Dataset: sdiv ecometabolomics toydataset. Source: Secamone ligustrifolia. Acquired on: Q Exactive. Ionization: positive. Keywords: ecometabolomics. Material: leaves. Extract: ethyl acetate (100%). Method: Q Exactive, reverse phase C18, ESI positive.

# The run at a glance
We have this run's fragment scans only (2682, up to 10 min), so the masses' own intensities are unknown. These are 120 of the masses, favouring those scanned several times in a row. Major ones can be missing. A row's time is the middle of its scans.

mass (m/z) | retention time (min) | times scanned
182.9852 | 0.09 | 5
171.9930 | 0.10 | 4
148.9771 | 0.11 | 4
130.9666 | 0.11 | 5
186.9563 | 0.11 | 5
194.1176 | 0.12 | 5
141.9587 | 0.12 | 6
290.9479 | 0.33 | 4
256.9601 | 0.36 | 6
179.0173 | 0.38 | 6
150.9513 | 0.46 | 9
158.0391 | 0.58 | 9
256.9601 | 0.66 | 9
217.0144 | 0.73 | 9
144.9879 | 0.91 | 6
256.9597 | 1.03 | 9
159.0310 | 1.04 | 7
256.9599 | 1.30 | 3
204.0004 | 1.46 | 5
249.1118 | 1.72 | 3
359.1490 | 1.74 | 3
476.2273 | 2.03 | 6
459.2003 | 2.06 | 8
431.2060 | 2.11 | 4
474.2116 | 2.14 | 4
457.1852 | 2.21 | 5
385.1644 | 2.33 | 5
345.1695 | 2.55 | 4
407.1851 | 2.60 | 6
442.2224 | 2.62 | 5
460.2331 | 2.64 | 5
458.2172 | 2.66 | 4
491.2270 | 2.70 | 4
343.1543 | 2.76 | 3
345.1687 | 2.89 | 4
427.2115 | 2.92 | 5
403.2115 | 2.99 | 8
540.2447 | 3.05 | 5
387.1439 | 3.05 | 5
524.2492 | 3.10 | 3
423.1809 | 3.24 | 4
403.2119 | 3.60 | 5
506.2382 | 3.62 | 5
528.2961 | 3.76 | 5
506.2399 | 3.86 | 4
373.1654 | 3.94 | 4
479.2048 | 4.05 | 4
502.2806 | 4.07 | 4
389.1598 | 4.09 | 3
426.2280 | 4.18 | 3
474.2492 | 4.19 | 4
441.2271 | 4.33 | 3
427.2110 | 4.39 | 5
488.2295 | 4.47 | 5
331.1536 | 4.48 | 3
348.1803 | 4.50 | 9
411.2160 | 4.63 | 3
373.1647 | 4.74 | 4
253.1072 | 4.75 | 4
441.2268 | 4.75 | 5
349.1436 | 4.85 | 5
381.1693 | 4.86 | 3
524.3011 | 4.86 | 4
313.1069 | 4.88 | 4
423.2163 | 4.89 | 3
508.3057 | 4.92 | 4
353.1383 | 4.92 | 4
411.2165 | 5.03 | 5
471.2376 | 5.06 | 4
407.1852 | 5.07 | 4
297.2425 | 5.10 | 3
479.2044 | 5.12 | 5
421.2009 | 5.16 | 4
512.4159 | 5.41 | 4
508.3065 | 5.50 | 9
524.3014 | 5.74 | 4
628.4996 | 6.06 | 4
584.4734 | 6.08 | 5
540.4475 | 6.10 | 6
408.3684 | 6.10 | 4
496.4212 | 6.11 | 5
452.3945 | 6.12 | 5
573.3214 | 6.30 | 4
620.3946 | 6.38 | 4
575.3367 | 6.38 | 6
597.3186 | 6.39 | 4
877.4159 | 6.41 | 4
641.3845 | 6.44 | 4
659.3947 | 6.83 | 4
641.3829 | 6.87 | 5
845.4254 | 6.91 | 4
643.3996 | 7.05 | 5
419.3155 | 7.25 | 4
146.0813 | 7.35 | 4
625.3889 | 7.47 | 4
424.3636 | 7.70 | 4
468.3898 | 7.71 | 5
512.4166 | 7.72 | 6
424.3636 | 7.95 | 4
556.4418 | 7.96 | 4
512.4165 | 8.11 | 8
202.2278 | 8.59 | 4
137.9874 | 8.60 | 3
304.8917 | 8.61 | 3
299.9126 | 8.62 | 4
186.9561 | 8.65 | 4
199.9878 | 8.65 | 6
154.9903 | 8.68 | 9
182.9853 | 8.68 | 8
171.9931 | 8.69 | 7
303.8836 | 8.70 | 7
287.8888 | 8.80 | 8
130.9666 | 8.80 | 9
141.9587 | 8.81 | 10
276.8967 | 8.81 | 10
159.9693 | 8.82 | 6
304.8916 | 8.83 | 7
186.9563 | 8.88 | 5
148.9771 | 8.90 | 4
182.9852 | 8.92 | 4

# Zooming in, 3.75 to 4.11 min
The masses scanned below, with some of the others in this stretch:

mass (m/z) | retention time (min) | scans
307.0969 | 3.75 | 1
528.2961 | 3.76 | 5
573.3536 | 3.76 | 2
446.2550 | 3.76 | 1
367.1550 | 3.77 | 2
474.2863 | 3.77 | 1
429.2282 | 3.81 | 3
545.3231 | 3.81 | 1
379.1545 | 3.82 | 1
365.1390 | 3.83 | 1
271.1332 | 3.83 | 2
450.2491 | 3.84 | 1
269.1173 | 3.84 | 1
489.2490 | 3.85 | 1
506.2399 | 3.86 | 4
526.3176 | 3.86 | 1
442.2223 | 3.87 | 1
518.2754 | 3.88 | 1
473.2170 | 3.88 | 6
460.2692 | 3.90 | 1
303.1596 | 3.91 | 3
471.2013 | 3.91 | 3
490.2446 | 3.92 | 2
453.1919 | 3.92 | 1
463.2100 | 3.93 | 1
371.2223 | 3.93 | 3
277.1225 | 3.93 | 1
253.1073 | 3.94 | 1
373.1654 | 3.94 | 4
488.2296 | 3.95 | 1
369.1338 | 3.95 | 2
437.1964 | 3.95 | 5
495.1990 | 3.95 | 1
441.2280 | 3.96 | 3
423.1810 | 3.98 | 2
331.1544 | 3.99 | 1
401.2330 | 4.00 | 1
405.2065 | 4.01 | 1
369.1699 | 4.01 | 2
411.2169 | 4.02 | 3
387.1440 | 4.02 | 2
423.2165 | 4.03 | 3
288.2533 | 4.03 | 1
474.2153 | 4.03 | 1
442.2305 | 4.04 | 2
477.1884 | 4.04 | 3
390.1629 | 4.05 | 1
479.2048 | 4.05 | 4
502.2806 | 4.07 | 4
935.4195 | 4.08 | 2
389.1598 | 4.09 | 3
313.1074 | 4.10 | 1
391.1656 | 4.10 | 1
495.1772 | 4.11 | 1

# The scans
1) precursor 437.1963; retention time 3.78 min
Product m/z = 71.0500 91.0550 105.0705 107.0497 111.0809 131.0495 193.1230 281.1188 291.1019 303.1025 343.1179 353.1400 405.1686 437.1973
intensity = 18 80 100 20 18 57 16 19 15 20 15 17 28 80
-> Best ion formula, uncertain: C26H29O6+. Confidence 0.84.
Annotated peaks:
- 437.1973: C26H29O6+ precursor
- 353.1400: C21H21O5+ (loss of C5H8O)
- 343.1179: C19H19O6+ (loss of C7H10)
- 303.1025: C20H15O3+
- 291.1019: C19H15O3+
- 281.1188: C18H17O3+
- 193.1230: C12H17O2+
- 131.0495: C9H7O+
- 111.0809: C7H11O+
- 107.0497: C7H7O+
- 105.0705: C8H9+
- 91.0550: C7H7+
- 71.0500: C4H7O+

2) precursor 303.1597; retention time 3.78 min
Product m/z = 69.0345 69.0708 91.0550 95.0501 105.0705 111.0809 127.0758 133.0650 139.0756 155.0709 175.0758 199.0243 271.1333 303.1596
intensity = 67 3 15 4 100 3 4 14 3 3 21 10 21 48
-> Ion C18H23O4+, likely [M+H]+ of C18H22O4; structure open. Confidence 0.73.
Annotated peaks:
- 303.1596: C18H23O4+ precursor
- 271.1333: C17H19O3+ (loss of CH4O)
- 175.0758: C11H11O2+
- 133.0650: C9H9O+
- 127.0758: C7H11O2+
- 105.0705: C8H9+
- 95.0501: C6H7O+
- 91.0550: C7H7+
- 69.0345: C4H5O+

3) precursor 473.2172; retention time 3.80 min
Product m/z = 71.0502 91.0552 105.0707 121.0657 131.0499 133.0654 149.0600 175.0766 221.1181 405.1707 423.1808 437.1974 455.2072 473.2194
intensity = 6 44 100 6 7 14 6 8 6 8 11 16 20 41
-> The ion is C26H33O8+. Confidence 0.96.
Annotated peaks:
- 473.2194: C26H33O8+ precursor
- 455.2072: C26H31O7+ (loss of H2O)
- 437.1974: C26H29O6+ (loss of 2 H2O)
- 423.1808: C25H27O6+
- 405.1707: C25H25O5+
- 221.1181: C13H17O3+
- 175.0766: C11H11O2+
- 149.0600: C9H9O2+
- 133.0654: C9H9O+
- 131.0499: C9H7O+
- 121.0657: C8H9O+
- 105.0707: C8H9+
- 91.0552: C7H7+
- 71.0502: C4H7O+

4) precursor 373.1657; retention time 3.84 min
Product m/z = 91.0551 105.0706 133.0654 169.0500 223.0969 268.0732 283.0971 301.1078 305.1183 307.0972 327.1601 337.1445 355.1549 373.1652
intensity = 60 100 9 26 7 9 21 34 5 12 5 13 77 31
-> The ion is C21H25O6+. Confidence 1.00. Likely class: Linear 1,3-diarylpropanoids.
Annotated peaks:
- 373.1652: C21H25O6+ precursor
- 355.1549: C21H23O5+ (loss of H2O)
- 337.1445: C21H21O4+ (loss of 2 H2O)
- 327.1601: C20H23O4+ (loss of CH2O2)
- 307.0972: C19H15O4+
- 305.1183: C20H17O3+
- 301.1078: C17H17O5+ (loss of C4H8O)
- 283.0971: C17H15O4+ (loss of C4H10O2)
- 223.0969: C12H15O4+
- 169.0500: C8H9O4+
- 133.0654: C9H9O+
- 105.0706: C8H9+
- 91.0551: C7H7+

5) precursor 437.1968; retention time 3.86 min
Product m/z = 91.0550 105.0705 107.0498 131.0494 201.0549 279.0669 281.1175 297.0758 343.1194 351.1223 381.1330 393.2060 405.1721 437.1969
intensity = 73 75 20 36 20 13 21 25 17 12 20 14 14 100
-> Best ion formula, uncertain: C26H29O6+. Confidence 0.57.
Annotated peaks:
- 437.1969: C26H29O6+ precursor
- 405.1721: C25H25O5+ (loss of CH4O)
- 393.2060: C25H29O4+ (loss of CO2)
- 343.1194: C19H19O6+ (loss of C7H10)
- 297.0758: C17H13O5+
- 281.1175: C18H17O3+
- 279.0669: C17H11O4+
- 201.0549: C12H9O3+
- 131.0494: C9H7O+
- 107.0498: C7H7O+
- 105.0705: C8H9+
- 91.0550: C7H7+

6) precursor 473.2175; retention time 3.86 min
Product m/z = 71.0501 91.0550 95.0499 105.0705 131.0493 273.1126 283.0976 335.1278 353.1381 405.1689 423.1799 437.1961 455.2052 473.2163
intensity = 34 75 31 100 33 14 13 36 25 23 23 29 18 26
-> The ion is C26H33O8+. Confidence 0.96.
Annotated peaks:
- 473.2163: C26H33O8+ precursor
- 437.1961: C26H29O6+ (loss of 2 H2O)
- 283.0976: C17H15O4+
- 273.1126: C16H17O4+
- 131.0493: C9H7O+
- 105.0705: C8H9+
- 95.0499: C6H7O+
- 91.0550: C7H7+
- 71.0501: C4H7O+

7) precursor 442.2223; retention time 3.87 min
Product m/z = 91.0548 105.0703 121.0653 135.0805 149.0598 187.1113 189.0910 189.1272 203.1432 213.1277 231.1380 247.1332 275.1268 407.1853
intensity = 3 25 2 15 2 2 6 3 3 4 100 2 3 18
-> Ion C25H32NO6+, likely [M+NH4]+ of C25H28O6; structure open. Confidence 0.93.
Annotated peaks:
- 407.1853: C25H27O5+ (loss of H2O + NH3)
- 231.1380: C15H19O2+
- 213.1277: C15H17O+
- 189.0910: C12H13O2+
- 135.0805: C9H11O+
- 105.0703: C8H9+

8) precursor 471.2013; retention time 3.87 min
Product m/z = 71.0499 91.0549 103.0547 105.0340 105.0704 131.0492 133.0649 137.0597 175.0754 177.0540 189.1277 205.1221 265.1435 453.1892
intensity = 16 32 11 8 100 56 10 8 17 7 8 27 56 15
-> The ion is C26H31O8+. Confidence 0.95.
Annotated peaks:
- 265.1435: C15H21O4+
- 189.1277: C13H17O+
- 175.0754: C11H11O2+
- 137.0597: C8H9O2+
- 133.0649: C9H9O+
- 131.0492: C9H7O+
- 105.0704: C8H9+
- 105.0340: C7H5O+
- 103.0547: C8H7+
- 91.0549: C7H7+
- 71.0499: C4H7O+

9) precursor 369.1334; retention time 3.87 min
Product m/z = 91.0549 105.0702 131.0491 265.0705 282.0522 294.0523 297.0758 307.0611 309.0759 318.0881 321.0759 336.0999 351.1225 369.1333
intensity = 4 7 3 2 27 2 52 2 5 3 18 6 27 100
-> Ion C21H21O6+, likely [M+H]+ of C21H20O6; structure open. Confidence 0.86.
Annotated peaks:
- 369.1333: C21H21O6+ precursor
- 336.0999: C20H16O5+•
- 321.0759: C19H13O5+
- 309.0759: C18H13O5+ (loss of C3H8O)
- 307.0611: C18H11O5+
- 297.0758: C17H13O5+ (loss of C4H8O)
- 131.0491: C9H7O+
- 105.0702: C8H9+
- 91.0549: C7H7+

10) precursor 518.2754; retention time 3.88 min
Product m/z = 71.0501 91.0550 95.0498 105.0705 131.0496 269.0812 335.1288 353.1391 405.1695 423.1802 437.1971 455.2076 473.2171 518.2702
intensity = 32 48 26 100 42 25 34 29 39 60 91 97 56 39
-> Best ion formula, uncertain: C28H40NO8+. Confidence 0.78.
Annotated peaks:
- 473.2171: C26H33O8+ (loss of C2H7N)
- 455.2076: C26H31O7+
- 437.1971: C26H29O6+
- 423.1802: C25H27O6+
- 269.0812: C16H13O4+
- 131.0496: C9H7O+
- 105.0705: C8H9+
- 95.0498: C6H7O+
- 91.0550: C7H7+
- 71.0501: C4H7O+

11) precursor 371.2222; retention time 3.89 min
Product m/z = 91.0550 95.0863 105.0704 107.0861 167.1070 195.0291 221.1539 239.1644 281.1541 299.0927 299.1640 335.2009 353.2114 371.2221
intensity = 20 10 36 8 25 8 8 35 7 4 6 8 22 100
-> The ion is C23H31O4+. Confidence 0.99.
Annotated peaks:
- 371.2221: C23H31O4+ precursor
- 353.2114: C23H29O3+ (loss of H2O)
- 335.2009: C23H27O2+ (loss of 2 H2O)
- 281.1541: C19H21O2+ (loss of C4H10O2)
- 239.1644: C14H23O3+
- 221.1539: C14H21O2+
- 167.1070: C10H15O2+
- 107.0861: C8H11+
- 105.0704: C8H9+
- 95.0863: C7H11+
- 91.0550: C7H7+

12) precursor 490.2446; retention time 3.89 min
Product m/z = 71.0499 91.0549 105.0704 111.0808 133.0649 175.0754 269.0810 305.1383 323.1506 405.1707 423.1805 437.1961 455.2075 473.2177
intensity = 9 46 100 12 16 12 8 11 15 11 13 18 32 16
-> Best ion formula, uncertain: C26H36NO8+. Confidence 0.53.
Annotated peaks:
- 473.2177: C26H33O8+ (loss of NH3)
- 455.2075: C26H31O7+ (loss of H2O + NH3)
- 437.1961: C26H29O6+ (loss of 2 H2O + NH3)
- 423.1805: C25H27O6+
- 405.1707: C25H25O5+
- 323.1506: C17H23O6+
- 269.0810: C16H13O4+
- 175.0754: C11H11O2+
- 133.0649: C9H9O+
- 111.0808: C7H11O+
- 105.0704: C8H9+
- 91.0549: C7H7+
- 71.0499: C4H7O+

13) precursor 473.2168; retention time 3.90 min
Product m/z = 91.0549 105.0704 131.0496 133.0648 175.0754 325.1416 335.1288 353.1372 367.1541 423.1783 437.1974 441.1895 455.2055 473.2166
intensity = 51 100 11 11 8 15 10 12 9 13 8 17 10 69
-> The ion is C26H33O8+. Confidence 0.96.
Annotated peaks:
- 473.2166: C26H33O8+ precursor
- 437.1974: C26H29O6+ (loss of 2 H2O)
- 367.1541: C22H23O5+
- 175.0754: C11H11O2+
- 133.0648: C9H9O+
- 131.0496: C9H7O+
- 105.0704: C8H9+
- 91.0549: C7H7+

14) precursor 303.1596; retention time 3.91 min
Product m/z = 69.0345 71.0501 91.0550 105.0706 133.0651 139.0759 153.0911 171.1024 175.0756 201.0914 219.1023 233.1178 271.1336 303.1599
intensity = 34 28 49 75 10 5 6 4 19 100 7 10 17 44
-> Ion C18H23O4+, likely [M+H]+ of C18H22O4; structure open. Confidence 0.71.
Annotated peaks:
- 303.1599: C18H23O4+ precursor
- 271.1336: C17H19O3+ (loss of CH4O)
- 233.1178: C14H17O3+ (loss of C4H6O)
- 219.1023: C13H15O3+ (loss of C5H8O)
- 201.0914: C13H13O2+
- 175.0756: C11H11O2+
- 171.1024: C9H15O3+
- 153.0911: C9H13O2+
- 139.0759: C8H11O2+
- 133.0651: C9H9O+
- 105.0706: C8H9+
- 91.0550: C7H7+
- 71.0501: C4H7O+
- 69.0345: C4H5O+

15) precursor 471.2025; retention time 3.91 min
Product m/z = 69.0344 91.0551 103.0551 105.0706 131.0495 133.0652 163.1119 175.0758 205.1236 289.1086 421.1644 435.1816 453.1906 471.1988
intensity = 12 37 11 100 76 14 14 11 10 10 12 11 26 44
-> The ion is C26H31O8+. Confidence 1.00.
Annotated peaks:
- 471.1988: C26H31O8+ precursor
- 435.1816: C26H27O6+ (loss of 2 H2O)
- 289.1086: C16H17O5+
- 205.1236: C13H17O2+
- 175.0758: C11H11O2+
- 163.1119: C11H15O+
- 133.0652: C9H9O+
- 131.0495: C9H7O+
- 105.0706: C8H9+
- 103.0551: C8H7+
- 91.0551: C7H7+
- 69.0344: C4H5O+

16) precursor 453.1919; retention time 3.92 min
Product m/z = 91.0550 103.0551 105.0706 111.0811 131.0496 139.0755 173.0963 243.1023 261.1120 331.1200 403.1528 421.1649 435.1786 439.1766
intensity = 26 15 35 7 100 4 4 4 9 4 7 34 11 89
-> Best ion formula, uncertain: C26H29O7+. This ion alone may not settle the call. Confidence 0.77.
Annotated peaks:
- 439.1766: C25H27O7+ (loss of CH2)
- 421.1649: C25H25O6+ (loss of CH4O)
- 131.0496: C9H7O+
- 111.0811: C7H11O+
- 105.0706: C8H9+
- 103.0551: C8H7+
- 91.0550: C7H7+

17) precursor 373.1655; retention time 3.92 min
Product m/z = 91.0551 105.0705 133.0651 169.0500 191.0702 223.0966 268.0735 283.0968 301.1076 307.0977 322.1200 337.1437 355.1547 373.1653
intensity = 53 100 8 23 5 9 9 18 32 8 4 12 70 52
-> The ion is C21H25O6+. Confidence 1.00. Likely class: Linear 1,3-diarylpropanoids.
Annotated peaks:
- 373.1653: C21H25O6+ precursor
- 355.1547: C21H23O5+ (loss of H2O)
- 337.1437: C21H21O4+ (loss of 2 H2O)
- 307.0977: C19H15O4+
- 301.1076: C17H17O5+ (loss of C4H8O)
- 283.0968: C17H15O4+ (loss of C4H10O2)
- 223.0966: C12H15O4+
- 191.0702: C11H11O3+
- 169.0500: C8H9O4+
- 133.0651: C9H9O+
- 105.0705: C8H9+
- 91.0551: C7H7+

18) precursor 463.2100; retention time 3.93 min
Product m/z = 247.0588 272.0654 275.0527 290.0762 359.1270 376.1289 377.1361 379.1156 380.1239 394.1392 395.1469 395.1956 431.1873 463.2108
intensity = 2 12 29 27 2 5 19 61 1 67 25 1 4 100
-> Ion C26H32NaO6+, likely [M+Na]+ of C26H32O6; structure open. Confidence 0.98.
Annotated peaks:
- 463.2108: C26H32NaO6+ precursor
- 395.1469: C21H24NaO6+ (loss of C5H8)
- 394.1392: C21H23NaO6+•
- 379.1156: C20H20NaO6+ (loss of C6H12)
- 377.1361: C21H22NaO5+ (loss of C5H10O)
- 290.0762: C13H15NaO6+•
- 275.0527: C12H12NaO6+

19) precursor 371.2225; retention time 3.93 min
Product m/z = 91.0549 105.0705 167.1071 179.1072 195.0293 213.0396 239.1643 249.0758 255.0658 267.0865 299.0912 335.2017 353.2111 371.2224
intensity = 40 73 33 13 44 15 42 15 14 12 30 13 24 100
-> Best ion formula, uncertain: C23H31O4+. Confidence 0.81.
Annotated peaks:
- 371.2224: C23H31O4+ precursor
- 335.2017: C23H27O2+ (loss of 2 H2O)
- 239.1643: C14H23O3+
- 179.1072: C11H15O2+
- 167.1071: C10H15O2+
- 105.0705: C8H9+
- 91.0549: C7H7+

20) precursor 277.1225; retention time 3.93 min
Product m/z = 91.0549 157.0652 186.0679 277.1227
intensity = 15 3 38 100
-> Ion C19H17O2+, likely [M+H]+ of C19H16O2; structure open. Confidence 0.89.
Chance of each structure for C19H16O2 [M+H]+:
- 1-(7-phenylmethoxynaphthalen-2-yl)ethanone, CC(=O)c1ccc2ccc(OCc3ccccc3)cc2c1 (26%)
- 1-phenoxy-4-phenylmethoxybenzene, c1ccc(COc2ccc(Oc3ccccc3)cc2)cc1 (18%)
- 1-(7-phenylmethoxynaphthalen-1-yl)ethanone, CC(=O)c1cccc2ccc(OCc3ccccc3)cc12 (10%)
- 2-phenyl-5-phenylmethoxyphenol, Oc1cc(OCc2ccccc2)ccc1-c1ccccc1 (9%)
- 4-(4-phenylmethoxyphenyl)phenol, Oc1ccc(-c2ccc(OCc3ccccc3)cc2)cc1 (6%)
- not listed (31%)
Annotated peaks:
- 277.1227: C19H17O2+ precursor
- 186.0679: C12H10O2+•
- 157.0652: C11H9O+
- 91.0549: C7H7+

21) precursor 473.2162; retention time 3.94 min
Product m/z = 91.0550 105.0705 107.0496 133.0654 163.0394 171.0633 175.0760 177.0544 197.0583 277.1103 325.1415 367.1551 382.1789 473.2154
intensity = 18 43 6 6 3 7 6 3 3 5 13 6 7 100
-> Low-mass fragments fit 107.0496 C7H7O+, 105.0705 C8H9+, 91.0550 C7H7+. Possible markers: 91.0550 (benzyl or tropylium). No formula scored well. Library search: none.

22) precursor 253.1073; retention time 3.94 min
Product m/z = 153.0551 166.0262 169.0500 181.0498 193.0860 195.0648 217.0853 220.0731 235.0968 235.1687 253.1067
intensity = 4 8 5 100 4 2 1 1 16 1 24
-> The ion is C13H17O5+. Confidence 0.99.
Annotated peaks:
- 253.1067: C13H17O5+ precursor
- 235.0968: C13H15O4+ (loss of H2O)
- 193.0860: C11H13O3+ (loss of C2H4O2)
- 181.0498: C9H9O4+ (loss of C4H8O)
- 169.0500: C8H9O4+ (loss of C5H8O)

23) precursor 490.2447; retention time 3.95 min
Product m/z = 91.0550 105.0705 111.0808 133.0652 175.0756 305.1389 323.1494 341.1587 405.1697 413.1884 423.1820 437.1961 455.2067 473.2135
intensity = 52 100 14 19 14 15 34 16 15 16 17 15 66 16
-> Best ion formula, uncertain: C26H36NO8+. Confidence 0.53.
Annotated peaks:
- 455.2067: C26H31O7+ (loss of H2O + NH3)
- 437.1961: C26H29O6+ (loss of 2 H2O + NH3)
- 423.1820: C25H27O6+
- 405.1697: C25H25O5+
- 323.1494: C17H23O6+
- 305.1389: C17H21O5+
- 175.0756: C11H11O2+
- 133.0652: C9H9O+
- 111.0808: C7H11O+
- 105.0705: C8H9+
- 91.0550: C7H7+

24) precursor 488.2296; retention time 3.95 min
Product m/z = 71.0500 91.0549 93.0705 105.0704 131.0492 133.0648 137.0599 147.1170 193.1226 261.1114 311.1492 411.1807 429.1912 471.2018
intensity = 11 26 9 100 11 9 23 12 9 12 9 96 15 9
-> Low-mass fragments fit 147.1170 C11H15+, 105.0704 C8H9+, 93.0705 C7H9+, 91.0549 C7H7+, 71.0500 C4H7O+. Possible markers: 91.0549 (benzyl or tropylium). Formula candidates: C26H34NO8+ 0.21. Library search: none.

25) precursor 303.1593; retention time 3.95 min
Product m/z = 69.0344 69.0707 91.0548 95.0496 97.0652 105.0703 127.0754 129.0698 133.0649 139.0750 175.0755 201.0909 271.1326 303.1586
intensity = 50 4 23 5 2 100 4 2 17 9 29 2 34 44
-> Ion C18H23O4+, likely [M+H]+ of C18H22O4; structure open. Confidence 0.74.
Annotated peaks:
- 303.1586: C18H23O4+ precursor
- 175.0755: C11H11O2+
- 139.0750: C8H11O2+
- 133.0649: C9H9O+
- 127.0754: C7H11O2+
- 105.0703: C8H9+
- 95.0496: C6H7O+
- 91.0548: C7H7+
- 69.0344: C4H5O+

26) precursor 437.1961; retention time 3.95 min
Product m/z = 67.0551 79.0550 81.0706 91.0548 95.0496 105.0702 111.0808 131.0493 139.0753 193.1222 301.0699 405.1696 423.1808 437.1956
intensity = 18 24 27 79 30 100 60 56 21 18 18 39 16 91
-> Best ion formula, uncertain: C26H29O6+. Confidence 0.57.
Annotated peaks:
- 437.1956: C26H29O6+ precursor
- 423.1808: C25H27O6+ (loss of CH2)
- 405.1696: C25H25O5+ (loss of CH4O)
- 193.1222: C12H17O2+
- 139.0753: C8H11O2+
- 131.0493: C9H7O+
- 111.0808: C7H11O+
- 105.0702: C8H9+
- 95.0496: C6H7O+
- 91.0548: C7H7+
- 81.0706: C6H9+
- 79.0550: C6H7+
- 67.0551: C5H7+

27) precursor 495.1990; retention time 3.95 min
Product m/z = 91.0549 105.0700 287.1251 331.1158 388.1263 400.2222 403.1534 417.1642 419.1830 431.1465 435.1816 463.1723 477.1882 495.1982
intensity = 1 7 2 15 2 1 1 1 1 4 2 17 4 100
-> Best ion formula, uncertain: C26H32NaO8+. Confidence 0.73.
Annotated peaks:
- 495.1982: C26H32NaO8+ precursor
- 435.1816: C26H27O6+
- 419.1830: C24H28NaO5+ (loss of C2H4O3)
- 403.1534: C23H24NaO5+ (loss of C3H8O3)
- 331.1158: C16H20NaO6+
- 105.0700: C8H9+
- 91.0549: C7H7+

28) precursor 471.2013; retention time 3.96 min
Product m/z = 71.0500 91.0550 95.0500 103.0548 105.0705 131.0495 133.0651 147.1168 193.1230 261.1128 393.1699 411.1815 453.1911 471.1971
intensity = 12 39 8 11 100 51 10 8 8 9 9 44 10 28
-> The ion is C26H31O8+. Confidence 0.97.
Annotated peaks:
- 453.1911: C26H29O7+ (loss of H2O)
- 411.1815: C24H27O6+ (loss of C2H4O2)
- 393.1699: C24H25O5+ (loss of C2H6O3)
- 261.1128: C15H17O4+
- 193.1230: C12H17O2+
- 147.1168: C11H15+
- 133.0651: C9H9O+
- 131.0495: C9H7O+
- 105.0705: C8H9+
- 103.0548: C8H7+
- 95.0500: C6H7O+
- 91.0550: C7H7+
- 71.0500: C4H7O+

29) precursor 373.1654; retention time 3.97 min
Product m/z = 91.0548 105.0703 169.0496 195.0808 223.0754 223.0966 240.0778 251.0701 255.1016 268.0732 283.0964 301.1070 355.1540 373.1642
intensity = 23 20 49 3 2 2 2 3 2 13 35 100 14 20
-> Ion C21H25O6+, likely [M+H]+ of C21H24O6; structure open.

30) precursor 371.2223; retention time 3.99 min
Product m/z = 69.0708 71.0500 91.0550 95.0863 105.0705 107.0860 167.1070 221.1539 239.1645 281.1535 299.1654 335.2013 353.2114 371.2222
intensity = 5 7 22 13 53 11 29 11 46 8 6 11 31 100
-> The ion is C23H31O4+. Confidence 0.99.
Annotated peaks:
- 371.2222: C23H31O4+ precursor
- 353.2114: C23H29O3+ (loss of H2O)
- 335.2013: C23H27O2+ (loss of 2 H2O)
- 299.1654: C19H23O3+ (loss of C4H8O)
- 239.1645: C14H23O3+
- 221.1539: C14H21O2+
- 167.1070: C10H15O2+
- 107.0860: C8H11+
- 105.0705: C8H9+
- 95.0863: C7H11+
- 91.0550: C7H7+
- 71.0500: C4H7O+
- 69.0708: C5H9+

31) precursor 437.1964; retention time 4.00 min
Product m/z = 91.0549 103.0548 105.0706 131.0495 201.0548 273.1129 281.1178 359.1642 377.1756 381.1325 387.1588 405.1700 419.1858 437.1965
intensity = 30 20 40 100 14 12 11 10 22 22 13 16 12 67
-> The ion is C26H29O6+. Confidence 0.97.
Annotated peaks:
- 437.1965: C26H29O6+ precursor
- 419.1858: C26H27O5+ (loss of H2O)
- 405.1700: C25H25O5+ (loss of CH4O)
- 377.1756: C24H25O4+ (loss of C2H4O2)
- 359.1642: C24H23O3+ (loss of C2H6O3)
- 281.1178: C18H17O3+
- 273.1129: C16H17O4+
- 201.0548: C12H9O3+
- 131.0495: C9H7O+
- 105.0706: C8H9+
- 103.0548: C8H7+
- 91.0549: C7H7+

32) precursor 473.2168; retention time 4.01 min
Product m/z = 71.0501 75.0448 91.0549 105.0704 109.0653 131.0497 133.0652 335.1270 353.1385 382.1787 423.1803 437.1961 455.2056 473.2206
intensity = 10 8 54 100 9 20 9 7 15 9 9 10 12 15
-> The ion is C26H33O8+. Confidence 0.96.
Annotated peaks:
- 473.2206: C26H33O8+ precursor
- 437.1961: C26H29O6+ (loss of 2 H2O)
- 423.1803: C25H27O6+
- 353.1385: C21H21O5+
- 133.0652: C9H9O+
- 131.0497: C9H7O+
- 109.0653: C7H9O+
- 105.0704: C8H9+
- 91.0549: C7H7+
- 75.0448: C3H7O2+
- 71.0501: C4H7O+

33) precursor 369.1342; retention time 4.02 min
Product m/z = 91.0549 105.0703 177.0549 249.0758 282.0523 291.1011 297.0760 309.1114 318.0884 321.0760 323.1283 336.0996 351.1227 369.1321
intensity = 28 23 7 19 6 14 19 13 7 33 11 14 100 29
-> Best ion formula, uncertain: C21H21O6+. Confidence 0.85.
Annotated peaks:
- 369.1321: C21H21O6+ precursor
- 351.1227: C21H19O5+ (loss of H2O)
- 336.0996: C20H16O5+•
- 323.1283: C20H19O4+ (loss of CH2O2)
- 321.0760: C19H13O5+
- 297.0760: C17H13O5+ (loss of C4H8O)
- 249.0758: C13H13O5+
- 177.0549: C10H9O3+
- 105.0703: C8H9+
- 91.0549: C7H7+

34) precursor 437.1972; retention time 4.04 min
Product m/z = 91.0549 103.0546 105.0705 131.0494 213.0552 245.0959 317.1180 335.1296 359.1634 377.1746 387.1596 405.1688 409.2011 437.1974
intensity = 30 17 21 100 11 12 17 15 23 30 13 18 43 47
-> The ion is C26H29O6+. Confidence 0.97.
Annotated peaks:
- 437.1974: C26H29O6+ precursor
- 409.2011: C25H29O5+ (loss of CO)
- 387.1596: C25H23O4+
- 335.1296: C21H19O4+
- 317.1180: C21H17O3+
- 213.0552: C13H9O3+
- 131.0494: C9H7O+
- 105.0705: C8H9+
- 103.0546: C8H7+
- 91.0549: C7H7+

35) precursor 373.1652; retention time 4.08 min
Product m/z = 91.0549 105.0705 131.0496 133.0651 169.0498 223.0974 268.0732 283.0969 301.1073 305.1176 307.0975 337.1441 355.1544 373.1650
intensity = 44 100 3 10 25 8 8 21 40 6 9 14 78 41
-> The ion is C21H25O6+. Confidence 1.00. Likely class: Linear 1,3-diarylpropanoids.
Annotated peaks:
- 373.1650: C21H25O6+ precursor
- 355.1544: C21H23O5+ (loss of H2O)
- 337.1441: C21H21O4+ (loss of 2 H2O)
- 307.0975: C19H15O4+
- 305.1176: C20H17O3+
- 301.1073: C17H17O5+ (loss of C4H8O)
- 283.0969: C17H15O4+ (loss of C4H10O2)
- 223.0974: C12H15O4+
- 169.0498: C8H9O4+
- 133.0651: C9H9O+
- 105.0705: C8H9+
- 91.0549: C7H7+

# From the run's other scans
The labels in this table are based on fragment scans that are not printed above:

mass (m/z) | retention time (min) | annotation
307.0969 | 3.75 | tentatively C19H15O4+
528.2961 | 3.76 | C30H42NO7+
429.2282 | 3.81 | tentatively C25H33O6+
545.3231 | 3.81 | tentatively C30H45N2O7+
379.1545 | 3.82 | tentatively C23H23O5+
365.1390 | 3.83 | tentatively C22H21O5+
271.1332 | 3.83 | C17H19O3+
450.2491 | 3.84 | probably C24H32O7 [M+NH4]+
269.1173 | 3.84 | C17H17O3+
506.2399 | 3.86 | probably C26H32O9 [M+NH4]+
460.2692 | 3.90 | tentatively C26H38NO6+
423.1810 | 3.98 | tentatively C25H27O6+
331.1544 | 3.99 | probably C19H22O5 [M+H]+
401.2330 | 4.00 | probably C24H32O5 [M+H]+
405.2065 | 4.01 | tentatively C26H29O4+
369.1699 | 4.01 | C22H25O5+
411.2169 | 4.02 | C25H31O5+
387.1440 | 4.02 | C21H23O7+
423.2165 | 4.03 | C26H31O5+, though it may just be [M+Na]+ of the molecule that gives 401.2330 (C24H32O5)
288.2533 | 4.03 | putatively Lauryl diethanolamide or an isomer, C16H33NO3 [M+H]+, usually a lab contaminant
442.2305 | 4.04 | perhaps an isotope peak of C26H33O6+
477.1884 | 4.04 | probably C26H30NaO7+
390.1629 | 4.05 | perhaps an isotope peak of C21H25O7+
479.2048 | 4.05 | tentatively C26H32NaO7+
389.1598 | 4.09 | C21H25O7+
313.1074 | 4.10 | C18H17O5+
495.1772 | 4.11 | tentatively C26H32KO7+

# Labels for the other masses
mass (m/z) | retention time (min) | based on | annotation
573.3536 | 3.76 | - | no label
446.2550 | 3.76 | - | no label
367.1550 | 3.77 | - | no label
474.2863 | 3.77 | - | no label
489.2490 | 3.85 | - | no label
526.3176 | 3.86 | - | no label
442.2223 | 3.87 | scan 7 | probably C25H28O6 [M+NH4]+
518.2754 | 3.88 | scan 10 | tentatively C28H40NO8+
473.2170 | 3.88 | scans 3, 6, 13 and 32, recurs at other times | C26H33O8+ (perhaps background, or a peak's tail)
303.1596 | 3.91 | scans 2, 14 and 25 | probably C18H22O4 [M+H]+
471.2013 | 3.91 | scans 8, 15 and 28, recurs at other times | C26H31O8+ (perhaps background, or a peak's tail)
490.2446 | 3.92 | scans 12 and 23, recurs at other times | tentatively C26H36NO8+ (perhaps background, or a peak's tail)
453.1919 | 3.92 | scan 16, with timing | probably [M+H-2H2O]+ of the molecule that gives 506.2399 (C26H32O9)
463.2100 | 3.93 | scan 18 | probably C26H32O6 [M+Na]+
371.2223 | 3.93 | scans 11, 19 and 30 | C23H31O4+
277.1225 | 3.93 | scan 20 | probably C19H16O2 [M+H]+
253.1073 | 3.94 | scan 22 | C13H17O5+
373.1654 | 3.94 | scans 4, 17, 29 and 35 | probably C21H24O6 [M+H]+
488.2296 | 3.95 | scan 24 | no label
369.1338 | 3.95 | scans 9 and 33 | probably C21H20O6 [M+H]+
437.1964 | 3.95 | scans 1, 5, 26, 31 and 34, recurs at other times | tentatively C26H29O6+ (perhaps background, or a peak's tail)
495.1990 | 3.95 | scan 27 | tentatively C26H32NaO8+
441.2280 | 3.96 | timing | probably [M+H]+ of the molecule that gives 463.2100 (C26H32O6)
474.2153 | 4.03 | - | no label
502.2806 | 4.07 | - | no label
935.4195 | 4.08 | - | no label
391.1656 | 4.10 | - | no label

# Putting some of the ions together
- At 3.86 min, 2 masses probably come from one molecule, C26H32O9: 506.2399 [M+NH4]+ and 453.1919 [M+H-2H2O]+.
- At 3.93 min, 2 masses probably come from one molecule, C26H32O6: 463.2100 [M+Na]+ and 441.2280 [M+H]+.